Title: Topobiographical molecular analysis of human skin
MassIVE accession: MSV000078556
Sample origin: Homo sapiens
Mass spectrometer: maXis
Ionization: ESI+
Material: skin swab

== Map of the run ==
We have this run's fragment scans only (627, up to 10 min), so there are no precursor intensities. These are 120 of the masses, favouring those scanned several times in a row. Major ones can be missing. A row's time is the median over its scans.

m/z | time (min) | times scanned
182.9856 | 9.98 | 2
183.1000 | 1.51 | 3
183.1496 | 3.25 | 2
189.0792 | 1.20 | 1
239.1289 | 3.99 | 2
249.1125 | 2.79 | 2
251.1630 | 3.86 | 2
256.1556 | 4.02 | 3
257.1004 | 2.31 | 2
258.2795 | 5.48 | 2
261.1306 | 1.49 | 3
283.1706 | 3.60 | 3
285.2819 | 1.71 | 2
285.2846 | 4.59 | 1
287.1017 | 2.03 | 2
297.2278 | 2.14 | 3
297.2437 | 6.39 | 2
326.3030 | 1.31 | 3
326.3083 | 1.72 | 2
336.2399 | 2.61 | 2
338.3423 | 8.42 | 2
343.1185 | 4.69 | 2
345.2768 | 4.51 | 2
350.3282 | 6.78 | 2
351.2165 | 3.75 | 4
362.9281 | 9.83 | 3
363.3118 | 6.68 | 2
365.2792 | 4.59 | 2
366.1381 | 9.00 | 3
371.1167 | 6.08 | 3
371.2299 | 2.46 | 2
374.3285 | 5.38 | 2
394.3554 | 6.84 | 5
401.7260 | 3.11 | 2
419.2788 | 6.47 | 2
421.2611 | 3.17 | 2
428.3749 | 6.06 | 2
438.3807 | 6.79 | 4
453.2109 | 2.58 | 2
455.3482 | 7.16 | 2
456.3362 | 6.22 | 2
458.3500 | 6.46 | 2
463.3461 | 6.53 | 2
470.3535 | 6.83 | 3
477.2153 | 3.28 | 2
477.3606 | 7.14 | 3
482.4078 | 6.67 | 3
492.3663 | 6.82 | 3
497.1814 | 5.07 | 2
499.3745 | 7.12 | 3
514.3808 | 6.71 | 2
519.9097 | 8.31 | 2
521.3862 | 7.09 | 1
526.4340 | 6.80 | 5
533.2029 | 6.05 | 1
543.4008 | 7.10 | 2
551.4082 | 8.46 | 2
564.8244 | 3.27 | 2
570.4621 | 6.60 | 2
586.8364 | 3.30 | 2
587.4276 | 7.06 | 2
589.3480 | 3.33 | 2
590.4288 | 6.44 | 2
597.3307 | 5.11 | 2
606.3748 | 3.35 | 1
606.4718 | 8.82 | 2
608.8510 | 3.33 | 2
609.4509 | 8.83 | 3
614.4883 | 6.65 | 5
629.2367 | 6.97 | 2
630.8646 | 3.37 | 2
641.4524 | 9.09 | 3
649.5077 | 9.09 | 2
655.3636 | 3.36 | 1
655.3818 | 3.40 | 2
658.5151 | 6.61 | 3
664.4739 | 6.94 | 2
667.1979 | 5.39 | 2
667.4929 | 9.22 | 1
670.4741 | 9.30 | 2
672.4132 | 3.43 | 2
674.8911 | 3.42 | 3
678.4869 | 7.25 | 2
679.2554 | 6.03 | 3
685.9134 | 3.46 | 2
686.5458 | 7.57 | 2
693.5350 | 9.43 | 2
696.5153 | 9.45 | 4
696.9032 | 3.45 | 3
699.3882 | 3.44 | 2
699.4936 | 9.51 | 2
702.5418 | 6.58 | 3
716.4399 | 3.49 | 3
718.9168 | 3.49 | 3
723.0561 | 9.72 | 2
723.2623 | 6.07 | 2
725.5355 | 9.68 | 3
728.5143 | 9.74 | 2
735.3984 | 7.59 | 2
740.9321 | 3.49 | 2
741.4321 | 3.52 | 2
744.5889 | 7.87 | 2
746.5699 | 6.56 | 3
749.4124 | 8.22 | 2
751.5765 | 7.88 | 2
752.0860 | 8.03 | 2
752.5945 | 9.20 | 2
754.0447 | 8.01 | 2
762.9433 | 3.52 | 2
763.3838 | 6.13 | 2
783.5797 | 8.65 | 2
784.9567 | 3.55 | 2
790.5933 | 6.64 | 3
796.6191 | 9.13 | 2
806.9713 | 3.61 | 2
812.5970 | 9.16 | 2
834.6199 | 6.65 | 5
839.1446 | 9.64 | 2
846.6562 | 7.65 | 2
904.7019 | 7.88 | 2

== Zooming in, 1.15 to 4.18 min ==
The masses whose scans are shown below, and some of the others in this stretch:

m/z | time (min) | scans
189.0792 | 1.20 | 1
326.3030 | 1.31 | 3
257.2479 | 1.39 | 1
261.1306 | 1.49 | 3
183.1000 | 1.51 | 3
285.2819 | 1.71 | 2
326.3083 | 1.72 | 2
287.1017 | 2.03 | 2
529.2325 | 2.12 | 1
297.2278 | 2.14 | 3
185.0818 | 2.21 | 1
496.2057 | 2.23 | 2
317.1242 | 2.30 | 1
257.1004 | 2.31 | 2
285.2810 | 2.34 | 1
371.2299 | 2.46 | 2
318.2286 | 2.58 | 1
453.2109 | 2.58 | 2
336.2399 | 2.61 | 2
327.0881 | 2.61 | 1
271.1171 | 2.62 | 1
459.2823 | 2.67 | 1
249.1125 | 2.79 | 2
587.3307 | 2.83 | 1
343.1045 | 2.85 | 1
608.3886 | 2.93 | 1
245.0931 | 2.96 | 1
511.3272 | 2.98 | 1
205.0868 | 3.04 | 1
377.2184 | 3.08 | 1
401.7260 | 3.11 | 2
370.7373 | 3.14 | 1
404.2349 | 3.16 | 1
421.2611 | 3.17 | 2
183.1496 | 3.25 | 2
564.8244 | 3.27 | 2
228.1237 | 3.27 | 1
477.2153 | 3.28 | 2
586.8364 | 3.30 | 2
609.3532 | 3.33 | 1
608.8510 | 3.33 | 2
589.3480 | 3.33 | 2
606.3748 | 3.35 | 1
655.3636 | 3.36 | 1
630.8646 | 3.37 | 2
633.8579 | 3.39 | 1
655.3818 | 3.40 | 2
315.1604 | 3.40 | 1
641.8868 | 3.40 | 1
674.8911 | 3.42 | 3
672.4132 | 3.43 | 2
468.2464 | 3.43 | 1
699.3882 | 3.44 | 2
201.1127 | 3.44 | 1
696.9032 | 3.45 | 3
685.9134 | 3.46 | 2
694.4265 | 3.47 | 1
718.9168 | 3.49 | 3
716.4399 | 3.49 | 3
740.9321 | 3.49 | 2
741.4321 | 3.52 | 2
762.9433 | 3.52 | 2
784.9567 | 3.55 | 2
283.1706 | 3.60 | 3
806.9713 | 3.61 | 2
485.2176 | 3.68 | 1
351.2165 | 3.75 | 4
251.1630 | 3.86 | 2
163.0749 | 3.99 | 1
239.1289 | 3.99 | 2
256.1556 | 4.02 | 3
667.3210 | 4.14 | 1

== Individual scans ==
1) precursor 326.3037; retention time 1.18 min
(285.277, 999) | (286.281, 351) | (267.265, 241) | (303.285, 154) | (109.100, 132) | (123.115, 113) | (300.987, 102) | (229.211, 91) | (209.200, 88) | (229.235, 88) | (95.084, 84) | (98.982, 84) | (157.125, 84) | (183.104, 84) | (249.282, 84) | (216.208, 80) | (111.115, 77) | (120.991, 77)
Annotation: Ion formula C20H40NO2+; adduct and structure open. (p = 0.95).
Peaks: m/z 95.084 C7H11+; m/z 109.100 C8H13+; m/z 111.115 C8H15+; m/z 123.115 C9H15+; m/z 267.265 C18H35O+ loss of C2H5NO; m/z 285.277 C18H37O2+ loss of C2H3N

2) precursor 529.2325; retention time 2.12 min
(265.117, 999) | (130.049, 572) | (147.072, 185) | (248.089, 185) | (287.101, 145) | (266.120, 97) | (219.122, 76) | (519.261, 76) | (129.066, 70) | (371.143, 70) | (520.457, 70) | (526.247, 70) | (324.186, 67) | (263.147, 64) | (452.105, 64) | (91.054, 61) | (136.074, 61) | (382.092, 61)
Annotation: Ion formula C26H33N4O8+; adduct and structure open. (p = 1.00). Likely class: Carboxylic acids and derivatives.
Peaks: m/z 91.054 C7H7+; m/z 129.066 C5H9N2O2+; m/z 130.049 C5H8NO3+; m/z 248.089 C13H14NO4+; m/z 265.117 C13H17N2O4+; m/z 287.101 C15H15N2O4+; m/z 382.092 C20H16NO7+ loss of C6H17N3O

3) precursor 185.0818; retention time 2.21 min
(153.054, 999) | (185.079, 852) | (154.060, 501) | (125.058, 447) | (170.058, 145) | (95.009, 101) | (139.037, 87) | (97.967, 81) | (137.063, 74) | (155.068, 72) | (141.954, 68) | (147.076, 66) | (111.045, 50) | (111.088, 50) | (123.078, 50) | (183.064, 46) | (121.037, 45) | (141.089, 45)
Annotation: Ion formula C9H13O4+; adduct and structure open. (p = 1.00). Likely class: Phenols. Possibly formed in the source.
Peaks: m/z 111.045 C6H7O2+ loss of C3H6O2; m/z 123.078 C8H11O+ loss of CH2O3; m/z 125.058 C7H9O2+ loss of C2H4O2; m/z 139.037 C7H7O3+ loss of C2H6O; m/z 141.089 C8H13O2+ loss of CO2; m/z 153.054 C8H9O3+ loss of CH4O; m/z 155.068 C8H11O3+ loss of CH2O; m/z 185.079 precursor

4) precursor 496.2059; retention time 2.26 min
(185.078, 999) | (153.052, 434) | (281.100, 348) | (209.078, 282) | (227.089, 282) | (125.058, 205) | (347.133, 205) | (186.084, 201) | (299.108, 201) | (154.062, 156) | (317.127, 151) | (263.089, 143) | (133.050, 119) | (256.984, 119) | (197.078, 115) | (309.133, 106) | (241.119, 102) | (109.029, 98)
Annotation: Likely formula C20H30O13 ([M+NH4]+, ion C20H34NO13+). (p = 0.84).
Possible structures for C20H30O13 [M+NH4]+ (probability): COc1cc(OC2OC(COC3OCC(O)C(O)C3O)C(O)C(O)C2O)cc(OC)c1OC: 0.17; Kelampayoside A, COc1cc(OC2OC(COC3OCC(O)(CO)C3O)C(O)C(O)C2O)cc(OC)c1OC: 0.09; COc1cc(OC2OC(COC3OC(CO)C(O)C3O)C(O)C(O)C2O)cc(OC)c1OC: 0.08; something else: 0.66
Peaks: m/z 109.029 C6H5O2+; m/z 125.058 C7H9O2+; m/z 133.050 C5H9O4+; m/z 153.052 C8H9O3+; m/z 185.078 C9H13O4+; m/z 197.078 C10H13O4+; m/z 209.078 C11H13O4+; m/z 227.089 C11H15O5+; m/z 241.119 C16H17O2+; m/z 263.089 C14H15O5+; m/z 299.108 C14H19O7+ loss of C6H15NO6; m/z 347.133 C15H23O9+ loss of C5H11NO4

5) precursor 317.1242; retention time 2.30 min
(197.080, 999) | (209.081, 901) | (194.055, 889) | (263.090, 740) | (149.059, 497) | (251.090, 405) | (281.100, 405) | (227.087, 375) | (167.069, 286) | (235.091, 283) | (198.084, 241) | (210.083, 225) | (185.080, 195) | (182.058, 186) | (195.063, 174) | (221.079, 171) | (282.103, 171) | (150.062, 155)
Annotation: Likely formula C14H20O8 ([M+H]+, ion C14H21O8+). (p = 0.95).
Peaks: m/z 149.059 C9H9O2+ loss of C5H12O6; m/z 167.069 C9H11O3+ loss of C5H10O5; m/z 185.080 C9H13O4+ loss of C5H8O4; m/z 195.063 C10H11O4+ loss of C4H10O4; m/z 197.080 C10H13O4+ loss of C4H8O4; m/z 209.081 C11H13O4+ loss of C3H8O4; m/z 221.079 C12H13O4+; m/z 251.090 C13H15O5+; m/z 263.090 C14H15O5+ loss of 3 H2O; m/z 281.100 C14H17O6+ loss of 2 H2O

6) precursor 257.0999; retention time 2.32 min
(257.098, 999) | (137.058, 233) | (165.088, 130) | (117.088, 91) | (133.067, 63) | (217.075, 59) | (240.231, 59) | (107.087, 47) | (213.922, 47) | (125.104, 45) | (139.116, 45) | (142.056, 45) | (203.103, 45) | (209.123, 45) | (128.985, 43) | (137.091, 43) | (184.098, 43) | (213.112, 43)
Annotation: Best ion formula, uncertain: C11H14N4NaO2+. This scan alone may not settle the call.

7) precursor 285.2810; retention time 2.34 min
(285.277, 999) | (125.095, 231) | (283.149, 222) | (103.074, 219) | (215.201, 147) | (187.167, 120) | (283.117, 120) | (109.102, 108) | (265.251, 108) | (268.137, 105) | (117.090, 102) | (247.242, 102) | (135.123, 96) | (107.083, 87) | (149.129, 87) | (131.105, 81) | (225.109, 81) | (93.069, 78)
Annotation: Best ion formula, uncertain: C18H37O2+. This scan alone may not settle the call.

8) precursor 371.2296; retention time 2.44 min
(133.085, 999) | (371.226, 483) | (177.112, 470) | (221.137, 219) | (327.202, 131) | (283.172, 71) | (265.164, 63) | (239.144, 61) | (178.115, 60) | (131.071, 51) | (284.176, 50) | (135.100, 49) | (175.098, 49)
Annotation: [M+H]+ of C16H34O9, probably Octaethylene glycol, OCCOCCOCCOCCOCCOCCOCCOCCO. (p = 0.81). Likely class: Organooxygen compounds.
Possible structures for C16H34O9 [M+H]+ (probability): Octaethylene glycol, OCCOCCOCCOCCOCCOCCOCCOCCO: 0.81; something else: 0.19
Peaks: m/z 131.071 C6H11O3+; m/z 133.085 C6H13O3+ (piece *CCOCCOCCO); m/z 135.100 C6H15O3+ (piece *CCOCCOCCO); m/z 177.112 C8H17O4+ (piece *CCOCCOCCOCCO); m/z 221.137 C10H21O5+ (piece *CCOCCOCCOCCOCCO); m/z 265.164 C12H25O6+ (piece *CCOCCOCCOCCOCCOCCO); m/z 283.172 C12H27O7+ (piece *OCCOCCOCCOCCOCCOCCO); m/z 327.202 C14H31O8+ loss of C2H4O; m/z 371.226 precursor

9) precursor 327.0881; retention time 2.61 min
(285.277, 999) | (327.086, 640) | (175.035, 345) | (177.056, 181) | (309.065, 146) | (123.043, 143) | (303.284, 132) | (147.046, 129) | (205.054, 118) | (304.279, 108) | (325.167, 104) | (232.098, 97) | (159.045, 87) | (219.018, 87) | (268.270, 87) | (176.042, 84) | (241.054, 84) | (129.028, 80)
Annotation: Best ion formula, uncertain: C18H15O6+. This scan alone may not settle the call. Much of the strong signal is not assigned to this ion.

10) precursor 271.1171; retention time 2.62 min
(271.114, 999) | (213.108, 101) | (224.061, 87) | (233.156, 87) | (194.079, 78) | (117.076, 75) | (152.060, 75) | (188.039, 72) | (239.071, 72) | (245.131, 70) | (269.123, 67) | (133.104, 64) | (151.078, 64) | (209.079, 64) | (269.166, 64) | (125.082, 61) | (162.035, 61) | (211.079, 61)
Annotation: Best ion formula, uncertain: C11H20NaO6+. This ion alone may not settle the call.

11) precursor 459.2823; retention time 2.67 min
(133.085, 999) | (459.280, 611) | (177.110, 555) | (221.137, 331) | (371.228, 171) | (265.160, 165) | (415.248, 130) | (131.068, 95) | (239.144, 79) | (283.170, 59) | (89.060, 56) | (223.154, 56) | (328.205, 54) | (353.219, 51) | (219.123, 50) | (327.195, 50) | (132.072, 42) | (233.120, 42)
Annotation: Best structure, with high confidence: decaethylene glycol, OCCOCCOCCOCCOCCOCCOCCOCCOCCOCCO (C20H42O11, [M+H]+). (p = 0.92). Likely class: Organooxygen compounds.
Possible structures for C20H42O11 [M+H]+ (probability): decaethylene glycol, OCCOCCOCCOCCOCCOCCOCCOCCOCCOCCO: 0.92; something else: 0.08
Peaks: m/z 89.060 C4H9O2+ (piece *CCOCCO); m/z 131.068 C6H11O3+; m/z 133.085 C6H13O3+ (piece *CCOCCOCCO); m/z 177.110 C8H17O4+ (piece *CCOCCOCCOCCO); m/z 219.123 C10H19O5+; m/z 221.137 C10H21O5+ (piece *CCOCCOCCOCCOCCO); m/z 223.154 C10H23O5+ (piece *CCOCCOCCOCCOCCO); m/z 239.144 C17H19O+; m/z 265.160 C12H25O6+ (piece *CCOCCOCCOCCOCCOCCO); m/z 353.219 C16H33O8+ (piece *CCOCCOCCOCCOCCOCCOCCOCCO); m/z 371.228 C16H35O9+ (piece *OCCOCCOCCOCCOCCOCCOCCOCCO); m/z 415.248 C18H39O10+ loss of C2H4O; m/z 459.280 precursor

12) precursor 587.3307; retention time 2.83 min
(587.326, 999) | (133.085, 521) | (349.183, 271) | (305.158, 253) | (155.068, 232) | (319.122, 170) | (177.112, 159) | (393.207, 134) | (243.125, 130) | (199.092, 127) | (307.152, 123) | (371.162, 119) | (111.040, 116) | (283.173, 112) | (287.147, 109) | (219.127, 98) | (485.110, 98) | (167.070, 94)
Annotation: Best ion formula, uncertain: C26H51O14+. This scan alone may not settle the call. (p = 0.60).
Peaks: m/z 133.085 C6H13O3+; m/z 155.068 C8H11O3+; m/z 167.070 C9H11O3+; m/z 177.112 C8H17O4+; m/z 283.173 C12H27O7+; m/z 287.147 C14H23O6+; m/z 305.158 C14H25O7+; m/z 307.152 C17H23O5+; m/z 319.122 C10H23O11+; m/z 349.183 C16H29O8+; m/z 393.207 C18H33O9+ loss of C8H18O5; m/z 587.326 precursor

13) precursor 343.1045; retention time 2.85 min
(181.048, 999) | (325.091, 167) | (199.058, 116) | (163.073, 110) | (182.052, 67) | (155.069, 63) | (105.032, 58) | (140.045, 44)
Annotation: Ion formula C15H19O9+; adduct and structure open. (p = 1.00). Likely class: Tannins.
Peaks: m/z 105.032 C7H5O+; m/z 155.069 C8H11O3+ loss of C7H8O6; m/z 163.073 C10H11O2+ loss of C5H8O7; m/z 181.048 C9H9O4+ loss of C6H10O5; m/z 199.058 C9H11O5+ loss of C6H8O4; m/z 325.091 C15H17O8+ loss of H2O

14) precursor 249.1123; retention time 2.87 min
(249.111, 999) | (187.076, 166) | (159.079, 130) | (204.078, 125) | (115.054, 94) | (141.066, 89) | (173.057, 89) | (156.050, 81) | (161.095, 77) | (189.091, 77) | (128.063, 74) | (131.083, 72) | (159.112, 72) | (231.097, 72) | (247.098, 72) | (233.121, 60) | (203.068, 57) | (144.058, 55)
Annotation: Ion formula C14H17O4+; adduct and structure open. (p = 0.96).
Peaks: m/z 115.054 C9H7+ loss of C5H10O4; m/z 131.083 C10H11+ loss of C4H6O4; m/z 159.079 C11H11O+ loss of C3H6O3; m/z 161.095 C11H13O+ loss of C3H4O3; m/z 173.057 C11H9O2+ loss of C3H8O2; m/z 187.076 C12H11O2+ loss of C2H6O2; m/z 189.091 C12H13O2+ loss of C2H4O2; m/z 203.068 C12H11O3+ loss of C2H6O; m/z 249.111 precursor

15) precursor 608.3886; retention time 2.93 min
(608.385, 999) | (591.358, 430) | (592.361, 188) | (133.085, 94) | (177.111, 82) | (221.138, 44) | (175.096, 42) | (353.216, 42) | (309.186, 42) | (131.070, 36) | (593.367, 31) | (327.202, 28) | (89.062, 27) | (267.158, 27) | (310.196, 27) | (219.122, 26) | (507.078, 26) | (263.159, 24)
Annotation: Best structure, with high confidence: HO-PEG13-OH, OCCOCCOCCOCCOCCOCCOCCOCCOCCOCCOCCOCCOCCO (C26H54O14, [M+NH4]+). (p = 1.00).
Possible structures for C26H54O14 [M+NH4]+ (probability): HO-PEG13-OH, OCCOCCOCCOCCOCCOCCOCCOCCOCCOCCOCCOCCOCCO: 1.00; something else: 0.00
Peaks: m/z 131.070 C6H11O3+; m/z 133.085 C6H13O3+ (piece *CCOCCOCCO); m/z 175.096 C8H15O4+; m/z 177.111 C8H17O4+ (piece *CCOCCOCCOCCO); m/z 219.122 C10H19O5+; m/z 221.138 C10H21O5+ (piece *CCOCCOCCOCCOCCO); m/z 267.158 C15H23O4+; m/z 591.358 C26H55O14+ loss of NH3; m/z 608.385 precursor

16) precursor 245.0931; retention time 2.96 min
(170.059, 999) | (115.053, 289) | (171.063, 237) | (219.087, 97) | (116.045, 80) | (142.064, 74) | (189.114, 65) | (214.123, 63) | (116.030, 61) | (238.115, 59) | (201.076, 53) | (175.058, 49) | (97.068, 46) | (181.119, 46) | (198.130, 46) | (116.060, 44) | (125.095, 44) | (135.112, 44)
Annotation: [M+H]+ of C13H12N2O3, probably Indolyl-3-acryloylglycine, O=C(O)CNC(=O)C=Cc1c[nH]c2ccccc12. (p = 0.71).
Possible structures for C13H12N2O3 [M+H]+ (probability): Indolyl-3-acryloylglycine, O=C(O)CNC(=O)C=Cc1c[nH]c2ccccc12: 0.71; something else: 0.29
Peaks: m/z 115.053 C9H7+ loss of C4H6N2O3; m/z 142.064 C10H8N+ (piece *C=Cc1c[nH]c2ccccc12); m/z 170.059 C11H8NO+ (piece *C(=O)C=Cc1c[nH]c2ccccc12)

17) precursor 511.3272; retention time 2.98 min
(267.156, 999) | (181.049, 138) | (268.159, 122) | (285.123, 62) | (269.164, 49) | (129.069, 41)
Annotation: Ion formula C26H48NaO8+; adduct and structure open. (p = 0.98).
Peaks: m/z 181.049 C9H9O4+

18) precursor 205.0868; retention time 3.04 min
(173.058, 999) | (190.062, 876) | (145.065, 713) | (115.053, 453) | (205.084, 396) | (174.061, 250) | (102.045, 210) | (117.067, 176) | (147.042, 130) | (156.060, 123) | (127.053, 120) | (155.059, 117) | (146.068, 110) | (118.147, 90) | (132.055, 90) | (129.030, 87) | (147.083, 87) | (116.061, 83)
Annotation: Ion formula C12H13O3+; adduct and structure open. (p = 0.92).
Peaks: m/z 115.053 C9H7+ loss of C3H6O3; m/z 127.053 C10H7+ loss of C2H6O3; m/z 145.065 C10H9O+ loss of C2H4O2; m/z 147.042 C9H7O2+ loss of C3H6O; m/z 173.058 C11H9O2+ loss of CH4O; m/z 205.084 precursor

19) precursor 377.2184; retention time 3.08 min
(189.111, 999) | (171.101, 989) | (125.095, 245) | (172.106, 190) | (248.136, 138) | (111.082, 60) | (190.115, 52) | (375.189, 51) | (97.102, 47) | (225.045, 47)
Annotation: Ion formula C18H33O8+; adduct and structure open. (p = 1.00). Likely class: Fatty Acyls.
Peaks: m/z 97.102 C7H13+; m/z 111.082 C7H11O+; m/z 125.095 C8H13O+; m/z 171.101 C9H15O3+; m/z 189.111 C9H17O4+ loss of C9H16O4

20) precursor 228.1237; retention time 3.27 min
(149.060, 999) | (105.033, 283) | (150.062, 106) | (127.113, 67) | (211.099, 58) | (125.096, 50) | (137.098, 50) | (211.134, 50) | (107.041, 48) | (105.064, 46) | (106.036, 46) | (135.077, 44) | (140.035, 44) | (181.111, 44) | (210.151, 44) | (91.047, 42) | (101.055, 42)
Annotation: [M+NH4]+ of C11H14O4, probably 2-(2-Hydroxyethoxy)ethyl benzoate, O=C(OCCOCCO)c1ccccc1. (p = 0.80). Likely class: Benzene and substituted derivatives.
Possible structures for C11H14O4 [M+NH4]+ (probability): 2-(2-Hydroxyethoxy)ethyl benzoate, O=C(OCCOCCO)c1ccccc1: 0.80; something else: 0.20
Peaks: m/z 105.033 C7H5O+ benzoyl; m/z 125.096 C8H13O+ loss of C3H5NO3; m/z 149.060 C9H9O2+ (piece *CCOC(=O)c1ccccc1)

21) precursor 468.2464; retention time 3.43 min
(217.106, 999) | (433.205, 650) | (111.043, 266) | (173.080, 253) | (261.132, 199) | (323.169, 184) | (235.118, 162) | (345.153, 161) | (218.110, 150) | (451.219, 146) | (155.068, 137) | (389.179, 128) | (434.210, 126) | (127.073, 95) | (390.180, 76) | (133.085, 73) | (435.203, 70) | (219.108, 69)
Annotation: Likely formula C20H34O11 ([M+NH4]+, ion C20H38NO11+). (p = 0.92). Likely class: Carboxylic acids and derivatives.
Possible structures for C20H34O11 [M+NH4]+ (probability): O=C(O)CCCCC(=O)OCCOCCOCCOCCOC(=O)CCCCC(=O)O: 0.07; O=C(CCCCC(=O)OCCOCCOC(=O)CCCCC(=O)OCCO)OCCO (in silico): 0.05; something else: 0.88
Peaks: m/z 111.043 C6H7O2+; m/z 127.073 C7H11O2+; m/z 133.085 C6H13O3+; m/z 155.068 C8H11O3+; m/z 173.080 C8H13O4+; m/z 217.106 C10H17O5+; m/z 235.118 C10H19O6+; m/z 261.132 C12H21O6+; m/z 323.169 C14H27O8+ loss of C6H11NO3; m/z 389.179 C18H29O9+; m/z 433.205 C20H33O10+ loss of H2O + NH3; m/z 451.219 C20H35O11+ loss of NH3

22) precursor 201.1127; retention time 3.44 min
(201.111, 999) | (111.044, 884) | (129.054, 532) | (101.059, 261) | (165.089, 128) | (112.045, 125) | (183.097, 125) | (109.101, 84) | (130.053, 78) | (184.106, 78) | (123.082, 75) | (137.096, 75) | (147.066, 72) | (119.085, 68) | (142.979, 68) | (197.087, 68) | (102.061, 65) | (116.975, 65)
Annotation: Ion formula C10H17O4+; adduct and structure open. (p = 1.00).
Possible structures (probability): 1,6-dioxacyclododecane-7,12-dione, O=C1CCCCC(=O)OCCCCO1 as [M+H]+: 0.38; 2-methyl-1,5-dioxacycloundecane-6,11-dione, CC1CCOC(=O)CCCCC(=O)O1 as [M+H]+: 0.07; 6-(2-hydroxybutoxy)-6-oxohexanoic acid, CCC(O)COC(=O)CCCCC(=O)O as [M+H-H2O]+: 0.06; 3-methyl-1,5-dioxacycloundecane-6,11-dione, CC1COC(=O)CCCCC(=O)OC1 as [M+H]+: 0.05; 2,3-dimethyl-1,4-dioxecane-5,10-dione, CC1OC(=O)CCCCC(=O)OC1C as [M+H]+: 0.04; something else: 0.40
Peaks: m/z 101.059 C5H9O2+ loss of C5H8O2; m/z 109.101 C8H13+ loss of C2H4O4; m/z 111.044 C6H7O2+ loss of C4H10O2; m/z 119.085 C9H11+; m/z 129.054 C6H9O3+ loss of C4H8O; m/z 137.096 C9H13O+ loss of CH2O2 + H2O; m/z 147.066 C6H11O4+ loss of C4H6; m/z 165.089 C10H13O2+ loss of 2 H2O; m/z 201.111 precursor

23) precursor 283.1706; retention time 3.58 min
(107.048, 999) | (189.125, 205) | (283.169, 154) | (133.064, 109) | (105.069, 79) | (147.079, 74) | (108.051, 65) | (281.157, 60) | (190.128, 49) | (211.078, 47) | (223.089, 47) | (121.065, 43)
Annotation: Ion formula C19H23O2+; adduct and structure open. (p = 1.00).
Possible structures for C19H24O3 [M+H-H2O]+ (probability): Centrolobol, Oc1ccc(CCCCC(O)CCc2ccc(O)cc2)cc1: 0.10; something else: 0.90
Peaks: m/z 105.069 C8H9+ loss of C11H14O2; m/z 107.048 C7H7O+ loss of C12H16O; m/z 121.065 C8H9O+ loss of C11H14O; m/z 133.064 C9H9O+ loss of C10H14O; m/z 147.079 C10H11O+ loss of C9H12O; m/z 189.125 C13H17O+ loss of C6H6O; m/z 283.169 precursor

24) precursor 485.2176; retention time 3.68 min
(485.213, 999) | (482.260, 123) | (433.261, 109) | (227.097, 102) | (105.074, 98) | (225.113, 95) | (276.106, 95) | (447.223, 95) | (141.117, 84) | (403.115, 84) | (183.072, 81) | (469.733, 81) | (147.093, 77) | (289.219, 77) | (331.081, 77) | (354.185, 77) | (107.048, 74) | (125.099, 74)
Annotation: Best ion formula, uncertain: C25H34NaO8+. This ion alone may not settle the call.

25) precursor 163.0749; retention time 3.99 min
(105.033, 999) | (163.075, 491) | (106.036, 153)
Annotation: Ion formula C10H11O2+; adduct and structure open. (p = 1.00).
Possible structures (probability): Allyl benzoate, C=CCOC(=O)c1ccccc1 as [M+H]+: 0.22; Benzoylacetone, CC(=O)CC(=O)c1ccccc1 as [M+H]+: 0.11; 3-hydroxypropyl benzoate, O=C(OCCCO)c1ccccc1 as [M+H-H2O]+: 0.06; something else: 0.61
Peaks: m/z 105.033 C7H5O+ loss of C3H6O; m/z 163.075 precursor

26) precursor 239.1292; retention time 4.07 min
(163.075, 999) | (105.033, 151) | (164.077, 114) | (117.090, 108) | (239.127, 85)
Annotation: Likely formula C13H18O4 ([M+H]+, ion C13H19O4+). (p = 1.00). Likely class: Benzene and substituted derivatives.
Peaks: m/z 105.033 C7H5O+ loss of C6H14O3; m/z 117.090 C6H13O2+ loss of C7H6O2; m/z 163.075 C10H11O2+ loss of C3H8O2; m/z 239.127 precursor

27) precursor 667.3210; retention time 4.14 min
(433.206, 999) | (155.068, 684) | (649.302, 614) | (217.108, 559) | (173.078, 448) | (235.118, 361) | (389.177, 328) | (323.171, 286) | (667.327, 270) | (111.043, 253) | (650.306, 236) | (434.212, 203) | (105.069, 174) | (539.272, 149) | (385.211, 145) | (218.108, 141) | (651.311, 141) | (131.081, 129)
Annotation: Best ion formula, uncertain: C38H43N4O7+. (p = 0.51).
Peaks: m/z 105.069 C8H9+; m/z 111.043 C6H7O2+; m/z 131.081 C5H11N2O2+; m/z 155.068 C8H11O3+; m/z 649.302 C38H41N4O6+ loss of H2O

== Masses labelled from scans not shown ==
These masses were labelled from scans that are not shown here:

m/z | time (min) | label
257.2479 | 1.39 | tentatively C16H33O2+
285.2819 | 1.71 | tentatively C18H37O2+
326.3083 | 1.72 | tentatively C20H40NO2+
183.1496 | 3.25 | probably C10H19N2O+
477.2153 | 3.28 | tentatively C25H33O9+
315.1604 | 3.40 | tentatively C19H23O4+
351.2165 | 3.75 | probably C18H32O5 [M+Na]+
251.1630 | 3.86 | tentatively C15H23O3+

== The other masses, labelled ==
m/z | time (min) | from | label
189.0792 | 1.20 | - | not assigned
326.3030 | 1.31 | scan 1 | C20H40NO2+
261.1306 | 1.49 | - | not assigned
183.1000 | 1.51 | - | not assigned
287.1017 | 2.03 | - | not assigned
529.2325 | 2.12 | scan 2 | C26H33N4O8+
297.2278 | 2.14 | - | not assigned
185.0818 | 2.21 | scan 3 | C9H13O4+
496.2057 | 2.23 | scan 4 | probably C20H30O13 [M+NH4]+
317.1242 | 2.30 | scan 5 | probably C14H20O8 [M+H]+
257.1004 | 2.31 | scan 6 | tentatively C11H14N4NaO2+
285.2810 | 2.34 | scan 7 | tentatively C18H37O2+
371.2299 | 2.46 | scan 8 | likely Octaethylene glycol, C16H34O9 [M+H]+, usually a lab contaminant
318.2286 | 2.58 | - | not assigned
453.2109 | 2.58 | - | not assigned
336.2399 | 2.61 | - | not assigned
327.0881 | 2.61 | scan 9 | tentatively C18H15O6+ (the spectrum may be mixed)
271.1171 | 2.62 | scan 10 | tentatively C11H20NaO6+
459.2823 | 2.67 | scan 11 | decaethylene glycol, C20H42O11 [M+H]+, usually a lab contaminant
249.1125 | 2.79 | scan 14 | C14H17O4+
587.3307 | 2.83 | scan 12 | tentatively C26H51O14+
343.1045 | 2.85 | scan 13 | C15H19O9+
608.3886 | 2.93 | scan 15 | HO-PEG13-OH, C26H54O14 [M+NH4]+, usually a lab contaminant
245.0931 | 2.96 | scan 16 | likely Indolyl-3-acryloylglycine, C13H12N2O3 [M+H]+
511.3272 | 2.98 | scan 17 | C26H48NaO8+
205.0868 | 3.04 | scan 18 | C12H13O3+
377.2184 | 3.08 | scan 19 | C18H33O8+
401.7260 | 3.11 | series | likely an ethoxylated polymer, one of a series 44.026 Da apart in neutral mass
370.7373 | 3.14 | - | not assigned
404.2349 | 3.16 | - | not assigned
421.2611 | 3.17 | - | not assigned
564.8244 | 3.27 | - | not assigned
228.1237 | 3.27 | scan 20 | likely 2-(2-Hydroxyethoxy)ethyl benzoate, C11H14O4 [M+NH4]+, usually a lab contaminant
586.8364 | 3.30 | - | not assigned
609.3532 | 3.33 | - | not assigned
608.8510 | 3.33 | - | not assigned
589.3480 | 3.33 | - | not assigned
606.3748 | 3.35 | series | likely an ethoxylated polymer, one of a series 44.026 Da apart in neutral mass
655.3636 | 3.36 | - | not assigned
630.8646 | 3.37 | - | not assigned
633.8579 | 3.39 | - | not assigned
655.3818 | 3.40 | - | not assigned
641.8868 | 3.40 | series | likely an ethoxylated polymer, one of a series 44.026 Da apart in neutral mass
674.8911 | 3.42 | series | likely an ethoxylated polymer, one of a series 44.026 Da apart in neutral mass
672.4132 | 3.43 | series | likely an ethoxylated polymer, one of a series 44.026 Da apart in neutral mass
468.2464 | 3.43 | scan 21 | probably C20H34O11 [M+NH4]+
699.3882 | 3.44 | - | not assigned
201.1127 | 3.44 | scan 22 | C10H17O4+
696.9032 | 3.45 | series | likely an ethoxylated polymer, one of a series 44.026 Da apart in neutral mass
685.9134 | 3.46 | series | likely an ethoxylated polymer, one of a series 44.026 Da apart in neutral mass
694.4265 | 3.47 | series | likely an ethoxylated polymer, one of a series 44.026 Da apart in neutral mass
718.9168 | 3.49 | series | likely an ethoxylated polymer, one of a series 44.026 Da apart in neutral mass
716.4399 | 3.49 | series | likely an ethoxylated polymer, one of a series 44.026 Da apart in neutral mass
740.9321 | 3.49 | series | likely an ethoxylated polymer, one of a series 44.026 Da apart in neutral mass
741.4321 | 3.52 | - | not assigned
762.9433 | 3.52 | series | likely an ethoxylated polymer, one of a series 44.026 Da apart in neutral mass
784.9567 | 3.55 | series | likely an ethoxylated polymer, one of a series 44.026 Da apart in neutral mass
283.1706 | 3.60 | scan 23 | C19H23O2+
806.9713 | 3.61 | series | likely an ethoxylated polymer, one of a series 44.026 Da apart in neutral mass
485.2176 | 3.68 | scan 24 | tentatively C25H34NaO8+
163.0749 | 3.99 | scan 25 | C10H11O2+
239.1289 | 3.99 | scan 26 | probably C13H18O4 [M+H]+
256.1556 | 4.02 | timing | probably [M+NH4]+ of the molecule that gives 239.1289 (C13H18O4)
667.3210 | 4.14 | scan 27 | tentatively C38H43N4O7+

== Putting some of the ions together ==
- At 3.99 min, 2 masses probably come from one molecule, C13H18O4: 239.1289 [M+H]+ and 256.1556 [M+NH4]+.